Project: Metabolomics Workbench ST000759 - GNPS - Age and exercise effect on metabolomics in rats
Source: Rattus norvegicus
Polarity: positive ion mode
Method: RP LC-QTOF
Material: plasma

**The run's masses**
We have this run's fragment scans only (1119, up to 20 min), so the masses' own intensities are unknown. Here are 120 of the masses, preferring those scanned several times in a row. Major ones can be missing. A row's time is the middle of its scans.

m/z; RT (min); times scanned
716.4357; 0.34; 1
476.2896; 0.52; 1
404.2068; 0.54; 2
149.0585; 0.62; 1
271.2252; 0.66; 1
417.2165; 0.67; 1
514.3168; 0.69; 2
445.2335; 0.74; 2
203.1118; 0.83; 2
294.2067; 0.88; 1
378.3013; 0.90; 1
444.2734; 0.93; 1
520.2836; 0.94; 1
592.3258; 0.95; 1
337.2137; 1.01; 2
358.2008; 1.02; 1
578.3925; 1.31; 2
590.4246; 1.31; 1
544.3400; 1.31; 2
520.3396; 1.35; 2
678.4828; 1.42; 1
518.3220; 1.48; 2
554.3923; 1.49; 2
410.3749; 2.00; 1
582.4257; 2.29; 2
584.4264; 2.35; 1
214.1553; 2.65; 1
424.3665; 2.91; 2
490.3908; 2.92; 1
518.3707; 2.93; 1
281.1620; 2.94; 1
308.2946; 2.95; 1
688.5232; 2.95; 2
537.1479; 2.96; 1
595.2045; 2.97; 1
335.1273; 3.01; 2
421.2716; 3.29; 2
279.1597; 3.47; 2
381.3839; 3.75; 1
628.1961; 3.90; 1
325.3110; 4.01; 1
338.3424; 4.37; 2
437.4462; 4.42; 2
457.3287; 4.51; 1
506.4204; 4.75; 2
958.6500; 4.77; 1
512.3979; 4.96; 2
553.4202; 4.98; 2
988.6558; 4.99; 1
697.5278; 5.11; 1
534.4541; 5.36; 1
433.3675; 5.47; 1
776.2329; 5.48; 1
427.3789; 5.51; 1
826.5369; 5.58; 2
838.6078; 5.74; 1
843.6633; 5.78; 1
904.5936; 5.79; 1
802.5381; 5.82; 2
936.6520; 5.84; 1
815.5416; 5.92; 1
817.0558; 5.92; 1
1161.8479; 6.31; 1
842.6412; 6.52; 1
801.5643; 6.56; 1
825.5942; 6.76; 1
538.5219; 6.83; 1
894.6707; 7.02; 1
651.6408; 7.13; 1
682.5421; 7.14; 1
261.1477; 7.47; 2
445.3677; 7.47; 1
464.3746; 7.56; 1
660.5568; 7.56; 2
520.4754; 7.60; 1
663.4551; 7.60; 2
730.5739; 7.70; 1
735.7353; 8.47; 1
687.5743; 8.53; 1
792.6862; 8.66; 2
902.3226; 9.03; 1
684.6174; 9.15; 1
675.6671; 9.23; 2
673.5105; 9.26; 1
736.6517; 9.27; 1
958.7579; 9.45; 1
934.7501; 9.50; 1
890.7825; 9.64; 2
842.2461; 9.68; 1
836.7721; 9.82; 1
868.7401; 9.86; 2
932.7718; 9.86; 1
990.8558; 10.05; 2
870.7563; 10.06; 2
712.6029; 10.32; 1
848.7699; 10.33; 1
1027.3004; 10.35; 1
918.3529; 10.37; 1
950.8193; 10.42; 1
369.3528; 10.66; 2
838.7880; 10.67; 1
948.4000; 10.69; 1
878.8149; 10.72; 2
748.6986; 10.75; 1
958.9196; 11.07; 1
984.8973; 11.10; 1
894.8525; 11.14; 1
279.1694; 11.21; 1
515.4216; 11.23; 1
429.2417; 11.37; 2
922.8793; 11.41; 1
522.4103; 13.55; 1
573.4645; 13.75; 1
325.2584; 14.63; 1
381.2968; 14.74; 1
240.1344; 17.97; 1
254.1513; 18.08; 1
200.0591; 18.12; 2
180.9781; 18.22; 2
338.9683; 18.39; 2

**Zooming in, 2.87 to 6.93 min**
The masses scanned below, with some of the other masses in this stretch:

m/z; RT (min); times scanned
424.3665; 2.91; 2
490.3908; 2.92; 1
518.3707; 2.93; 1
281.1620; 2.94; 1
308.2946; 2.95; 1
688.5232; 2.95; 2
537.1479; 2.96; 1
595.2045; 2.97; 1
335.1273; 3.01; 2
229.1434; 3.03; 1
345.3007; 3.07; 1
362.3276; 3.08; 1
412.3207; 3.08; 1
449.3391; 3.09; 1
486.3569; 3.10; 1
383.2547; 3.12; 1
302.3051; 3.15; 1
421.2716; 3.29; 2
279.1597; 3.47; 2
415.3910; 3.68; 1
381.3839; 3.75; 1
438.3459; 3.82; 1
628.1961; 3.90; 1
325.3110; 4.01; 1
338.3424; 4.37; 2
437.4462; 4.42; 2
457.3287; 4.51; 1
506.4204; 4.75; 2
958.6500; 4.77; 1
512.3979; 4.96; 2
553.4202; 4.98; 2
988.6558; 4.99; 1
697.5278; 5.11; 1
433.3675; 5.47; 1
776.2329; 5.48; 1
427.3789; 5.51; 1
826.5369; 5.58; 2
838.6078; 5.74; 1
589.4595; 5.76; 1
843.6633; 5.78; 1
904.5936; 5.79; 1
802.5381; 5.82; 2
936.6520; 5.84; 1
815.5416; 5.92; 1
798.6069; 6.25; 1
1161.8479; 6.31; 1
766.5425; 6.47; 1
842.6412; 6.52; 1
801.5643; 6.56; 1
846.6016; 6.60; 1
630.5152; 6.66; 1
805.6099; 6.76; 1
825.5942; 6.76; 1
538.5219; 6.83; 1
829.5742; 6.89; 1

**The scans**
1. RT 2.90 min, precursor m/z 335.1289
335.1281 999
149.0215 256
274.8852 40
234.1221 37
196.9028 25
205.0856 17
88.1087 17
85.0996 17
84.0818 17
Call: Small ions: 84.0818 C5H10N+.

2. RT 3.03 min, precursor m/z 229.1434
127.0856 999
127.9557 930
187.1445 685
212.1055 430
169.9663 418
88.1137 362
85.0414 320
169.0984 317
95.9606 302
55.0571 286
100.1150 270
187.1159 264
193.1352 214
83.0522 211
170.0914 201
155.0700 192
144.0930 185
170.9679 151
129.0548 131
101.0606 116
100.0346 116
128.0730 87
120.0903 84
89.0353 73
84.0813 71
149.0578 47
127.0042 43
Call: Small ions: 101.0606 C5H9O2+, 84.0813 C5H10N+.

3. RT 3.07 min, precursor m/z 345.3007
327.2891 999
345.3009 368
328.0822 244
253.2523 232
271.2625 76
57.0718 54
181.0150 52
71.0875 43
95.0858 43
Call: Likely formula C20H40O4 ([M+H]+, ion C20H41O4+). This scan alone may not settle the call.
Peaks:
- 345.3009: precursor
- 327.2891: C20H39O3+ loss of H2O
- 271.2625: C17H35O2+ loss of C3H6O2
- 253.2523: C17H33O+ loss of C3H8O3
- 95.0858: C7H11+

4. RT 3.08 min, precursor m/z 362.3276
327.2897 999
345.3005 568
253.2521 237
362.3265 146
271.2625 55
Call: Elutes with scan 3, and together they fit one molecule, C20H40O4, as [M+H]+ there and [M+NH4]+ here. Likely the lipid MG 17:0 (C20H40O4, [M+NH4]+).
Peaks:
- 362.3265: precursor
- 345.3005: C20H41O4+ loss of NH3
- 327.2897: C20H39O3+ loss of H2O + NH3
- 271.2625: C17H35O2+ loss of C3H9NO2
- 253.2521: C17H33O+

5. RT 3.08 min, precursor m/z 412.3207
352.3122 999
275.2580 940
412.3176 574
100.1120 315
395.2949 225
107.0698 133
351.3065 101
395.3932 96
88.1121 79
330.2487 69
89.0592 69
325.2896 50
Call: Mass differences fit NH3 to 395.2949. Small ions: 107.0698 C4H11O3+, 100.1120 C6H14N+, 89.0592 C4H9O2+, 88.1121 C5H14N+.

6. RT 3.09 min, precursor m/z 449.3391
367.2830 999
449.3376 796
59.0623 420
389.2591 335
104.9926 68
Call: Ion formula probably C26H45N2O4+. Another ion of the same compound would help confirm this.
Peaks:
- 449.3376: precursor
- 389.2591: C23H35NO4+•
- 367.2830: C22H39O4+ loss of C4H6N2

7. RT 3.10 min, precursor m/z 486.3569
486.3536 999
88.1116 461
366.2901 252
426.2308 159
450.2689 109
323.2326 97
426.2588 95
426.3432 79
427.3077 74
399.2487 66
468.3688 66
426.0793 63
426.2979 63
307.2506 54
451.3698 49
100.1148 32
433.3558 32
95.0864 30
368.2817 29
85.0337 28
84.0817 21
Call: Ion formula probably C28H49NNaO4+. Another ion of the same compound would help confirm this.
Peaks:
- 486.3536: precursor
- 427.3077: C25H42NNaO3+•
- 426.2979: C25H41NNaO3+ loss of C3H8O
- 399.2487: C23H36NaO4+ loss of C5H13N
- 368.2817: C21H38NO4+
- 95.0864: C7H11+
- 88.1116: C5H14N+
- 84.0817: C5H10N+

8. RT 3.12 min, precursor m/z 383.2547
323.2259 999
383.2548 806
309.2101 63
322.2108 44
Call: Elutes with scan 4, and together they fit one molecule, C20H40O4, as [M+NH4]+ there and [M+K]+ here. So this ion is probably C20H40KO4+.

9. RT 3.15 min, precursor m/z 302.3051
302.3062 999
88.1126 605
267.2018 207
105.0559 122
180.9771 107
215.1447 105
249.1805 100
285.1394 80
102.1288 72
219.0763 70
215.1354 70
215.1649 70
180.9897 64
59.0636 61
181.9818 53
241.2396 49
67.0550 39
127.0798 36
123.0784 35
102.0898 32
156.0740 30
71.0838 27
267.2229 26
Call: Ion formula probably C18H40NO2+.

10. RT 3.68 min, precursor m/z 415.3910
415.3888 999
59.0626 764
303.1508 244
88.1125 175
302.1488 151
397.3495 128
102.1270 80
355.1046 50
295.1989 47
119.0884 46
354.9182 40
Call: Small ions: 102.1270 C6H16N+, 88.1125 C5H14N+.

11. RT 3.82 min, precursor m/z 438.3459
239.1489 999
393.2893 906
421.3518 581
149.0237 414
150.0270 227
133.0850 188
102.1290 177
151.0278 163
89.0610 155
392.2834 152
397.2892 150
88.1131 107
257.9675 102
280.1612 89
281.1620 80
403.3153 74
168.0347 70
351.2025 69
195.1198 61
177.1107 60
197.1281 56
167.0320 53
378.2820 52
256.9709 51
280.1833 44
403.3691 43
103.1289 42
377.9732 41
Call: Mass differences fit C2H7N to 393.2893. Small ions: 102.1290 C6H16N+, 89.0610 C4H9O2+, 88.1131 C5H14N+.

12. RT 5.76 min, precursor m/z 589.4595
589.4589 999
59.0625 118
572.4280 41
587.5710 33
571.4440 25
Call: Ion formula probably C35H61N2O5+.

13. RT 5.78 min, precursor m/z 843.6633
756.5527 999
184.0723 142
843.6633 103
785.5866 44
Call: Likely formula C47H88NO8P ([M+NH4]+, ion C47H92N2O8P+).
Peaks:
- 843.6633: precursor
- 785.5866: C43H82N2O8P+ loss of C4H10
- 756.5527: C42H79NO8P+ loss of C5H13N
- 184.0723: C5H15NO4P+

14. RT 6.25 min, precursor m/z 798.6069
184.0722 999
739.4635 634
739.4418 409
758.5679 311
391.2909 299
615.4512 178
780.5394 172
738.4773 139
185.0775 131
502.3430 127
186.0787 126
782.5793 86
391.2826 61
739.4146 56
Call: Level 4: C45H85NO8P+.
Peaks:
- 758.5679: C42H81NO8P+ loss of C3H4
- 391.2826: C24H39O4+

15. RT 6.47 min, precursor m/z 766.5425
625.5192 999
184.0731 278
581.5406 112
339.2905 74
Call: Ion formula C43H77NO8P+; adduct and structure open.
Peaks:
- 625.5192: C41H69O4+
- 339.2905: C21H39O3+
- 184.0731: C5H15NO4P+

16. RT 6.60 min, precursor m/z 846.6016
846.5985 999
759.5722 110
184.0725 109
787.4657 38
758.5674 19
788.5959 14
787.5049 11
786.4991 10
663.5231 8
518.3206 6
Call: Formula only (level 4): ion C49H85NO8P+; adduct uncertain.
Peaks:
- 846.5985: precursor
- 788.5959: C47H83NO6P+ loss of C2H2O2
- 759.5722: C46H80O6P+ loss of C3H5NO2
- 184.0725: C5H15NO4P+

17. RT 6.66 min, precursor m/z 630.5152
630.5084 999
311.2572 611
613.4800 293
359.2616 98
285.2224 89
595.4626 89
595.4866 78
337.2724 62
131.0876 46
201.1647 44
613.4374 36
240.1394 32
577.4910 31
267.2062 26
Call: Ion formula probably C39H68NO5+. This scan alone may not settle the call.
Peaks:
- 630.5084: precursor
- 613.4800: C39H65O5+ loss of NH3
- 337.2724: C21H37O3+
- 311.2572: C19H35O3+
- 285.2224: C20H29O+
- 240.1394: C16H18NO+
- 201.1647: C15H21+

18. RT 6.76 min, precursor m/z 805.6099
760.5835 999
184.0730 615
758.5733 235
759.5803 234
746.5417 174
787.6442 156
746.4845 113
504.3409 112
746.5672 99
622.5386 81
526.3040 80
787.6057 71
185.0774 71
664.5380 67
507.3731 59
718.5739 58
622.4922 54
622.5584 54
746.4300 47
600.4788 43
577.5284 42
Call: Ion formula probably C43H86N2O9P+.
Peaks:
- 760.5835: C42H83NO8P+ loss of CH3NO
- 758.5733: C42H81NO8P+ loss of CH5NO
- 746.5672: C41H81NO8P+ loss of C2H5NO
- 718.5739: C40H81NO7P+ loss of C3H5NO2
- 622.5386: C38H72NO5+
- 600.4788: C34H67NO5P+
- 577.5284: C36H69N2O3+
- 184.0730: C5H15NO4P+

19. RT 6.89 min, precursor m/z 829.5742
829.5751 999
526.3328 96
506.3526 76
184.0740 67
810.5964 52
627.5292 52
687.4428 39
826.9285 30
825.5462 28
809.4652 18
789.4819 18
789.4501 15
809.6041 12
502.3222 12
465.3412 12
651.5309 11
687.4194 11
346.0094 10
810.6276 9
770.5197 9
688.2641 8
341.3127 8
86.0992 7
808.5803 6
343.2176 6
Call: Ion formula probably C44H82N2O10P+.
Peaks:
- 829.5751: precursor
- 687.4194: C36H64O10P+
- 526.3328: C28H49NO6P+
- 506.3526: C30H51O4P+•
- 184.0740: C5H15NO4P+

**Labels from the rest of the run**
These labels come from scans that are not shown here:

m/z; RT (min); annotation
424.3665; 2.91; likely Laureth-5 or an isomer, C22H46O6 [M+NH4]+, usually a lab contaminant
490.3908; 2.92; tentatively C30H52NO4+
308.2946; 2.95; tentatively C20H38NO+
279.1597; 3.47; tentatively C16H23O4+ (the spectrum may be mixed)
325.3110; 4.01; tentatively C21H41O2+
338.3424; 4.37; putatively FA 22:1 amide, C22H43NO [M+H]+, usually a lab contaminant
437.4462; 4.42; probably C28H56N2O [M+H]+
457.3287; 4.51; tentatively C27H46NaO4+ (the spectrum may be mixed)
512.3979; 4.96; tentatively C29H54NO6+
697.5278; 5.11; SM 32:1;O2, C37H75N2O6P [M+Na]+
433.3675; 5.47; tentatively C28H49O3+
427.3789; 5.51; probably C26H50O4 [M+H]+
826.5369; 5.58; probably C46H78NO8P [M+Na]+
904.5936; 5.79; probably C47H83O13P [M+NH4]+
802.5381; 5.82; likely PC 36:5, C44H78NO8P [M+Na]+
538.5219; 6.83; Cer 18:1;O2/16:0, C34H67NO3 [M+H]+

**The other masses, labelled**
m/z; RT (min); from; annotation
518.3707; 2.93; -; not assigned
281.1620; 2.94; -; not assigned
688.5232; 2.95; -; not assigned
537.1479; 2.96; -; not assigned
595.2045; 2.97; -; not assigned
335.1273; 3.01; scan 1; not assigned
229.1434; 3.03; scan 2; not assigned
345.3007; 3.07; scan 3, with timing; probably [M+H]+ of the molecule that gives 362.3276 (likely MG 17:0)
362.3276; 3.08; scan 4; likely MG 17:0, C20H40O4 [M+NH4]+
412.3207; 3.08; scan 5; not assigned
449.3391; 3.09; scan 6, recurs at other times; tentatively C26H45N2O4+ (perhaps background, or a peak's tail)
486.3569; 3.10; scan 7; tentatively C28H49NNaO4+
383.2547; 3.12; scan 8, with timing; probably [M+K]+ of the molecule that gives 362.3276 (likely MG 17:0)
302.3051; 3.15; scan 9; tentatively C18H40NO2+
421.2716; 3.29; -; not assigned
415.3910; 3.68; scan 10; not assigned
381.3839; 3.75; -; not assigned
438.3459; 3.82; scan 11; not assigned
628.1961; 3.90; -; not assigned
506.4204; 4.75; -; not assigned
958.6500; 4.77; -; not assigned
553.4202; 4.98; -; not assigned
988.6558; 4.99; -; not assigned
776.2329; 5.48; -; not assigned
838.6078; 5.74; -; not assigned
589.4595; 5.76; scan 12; tentatively C35H61N2O5+
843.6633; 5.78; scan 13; probably C47H88NO8P [M+NH4]+
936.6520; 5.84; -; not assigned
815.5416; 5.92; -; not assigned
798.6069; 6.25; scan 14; C45H85NO8P+
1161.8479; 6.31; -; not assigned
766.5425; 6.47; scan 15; C43H77NO8P+
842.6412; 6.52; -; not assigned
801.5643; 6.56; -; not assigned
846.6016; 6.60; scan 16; C49H85NO8P+
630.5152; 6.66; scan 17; tentatively C39H68NO5+
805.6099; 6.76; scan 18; tentatively C43H86N2O9P+
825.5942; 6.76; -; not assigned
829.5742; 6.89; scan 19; tentatively C44H82N2O10P+

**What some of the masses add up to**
- At 3.08 min, 3 masses probably come from one molecule, likely MG 17:0 (C20H40O4): 362.3276 [M+NH4]+, 345.3007 [M+H]+ and 383.2547 [M+K]+.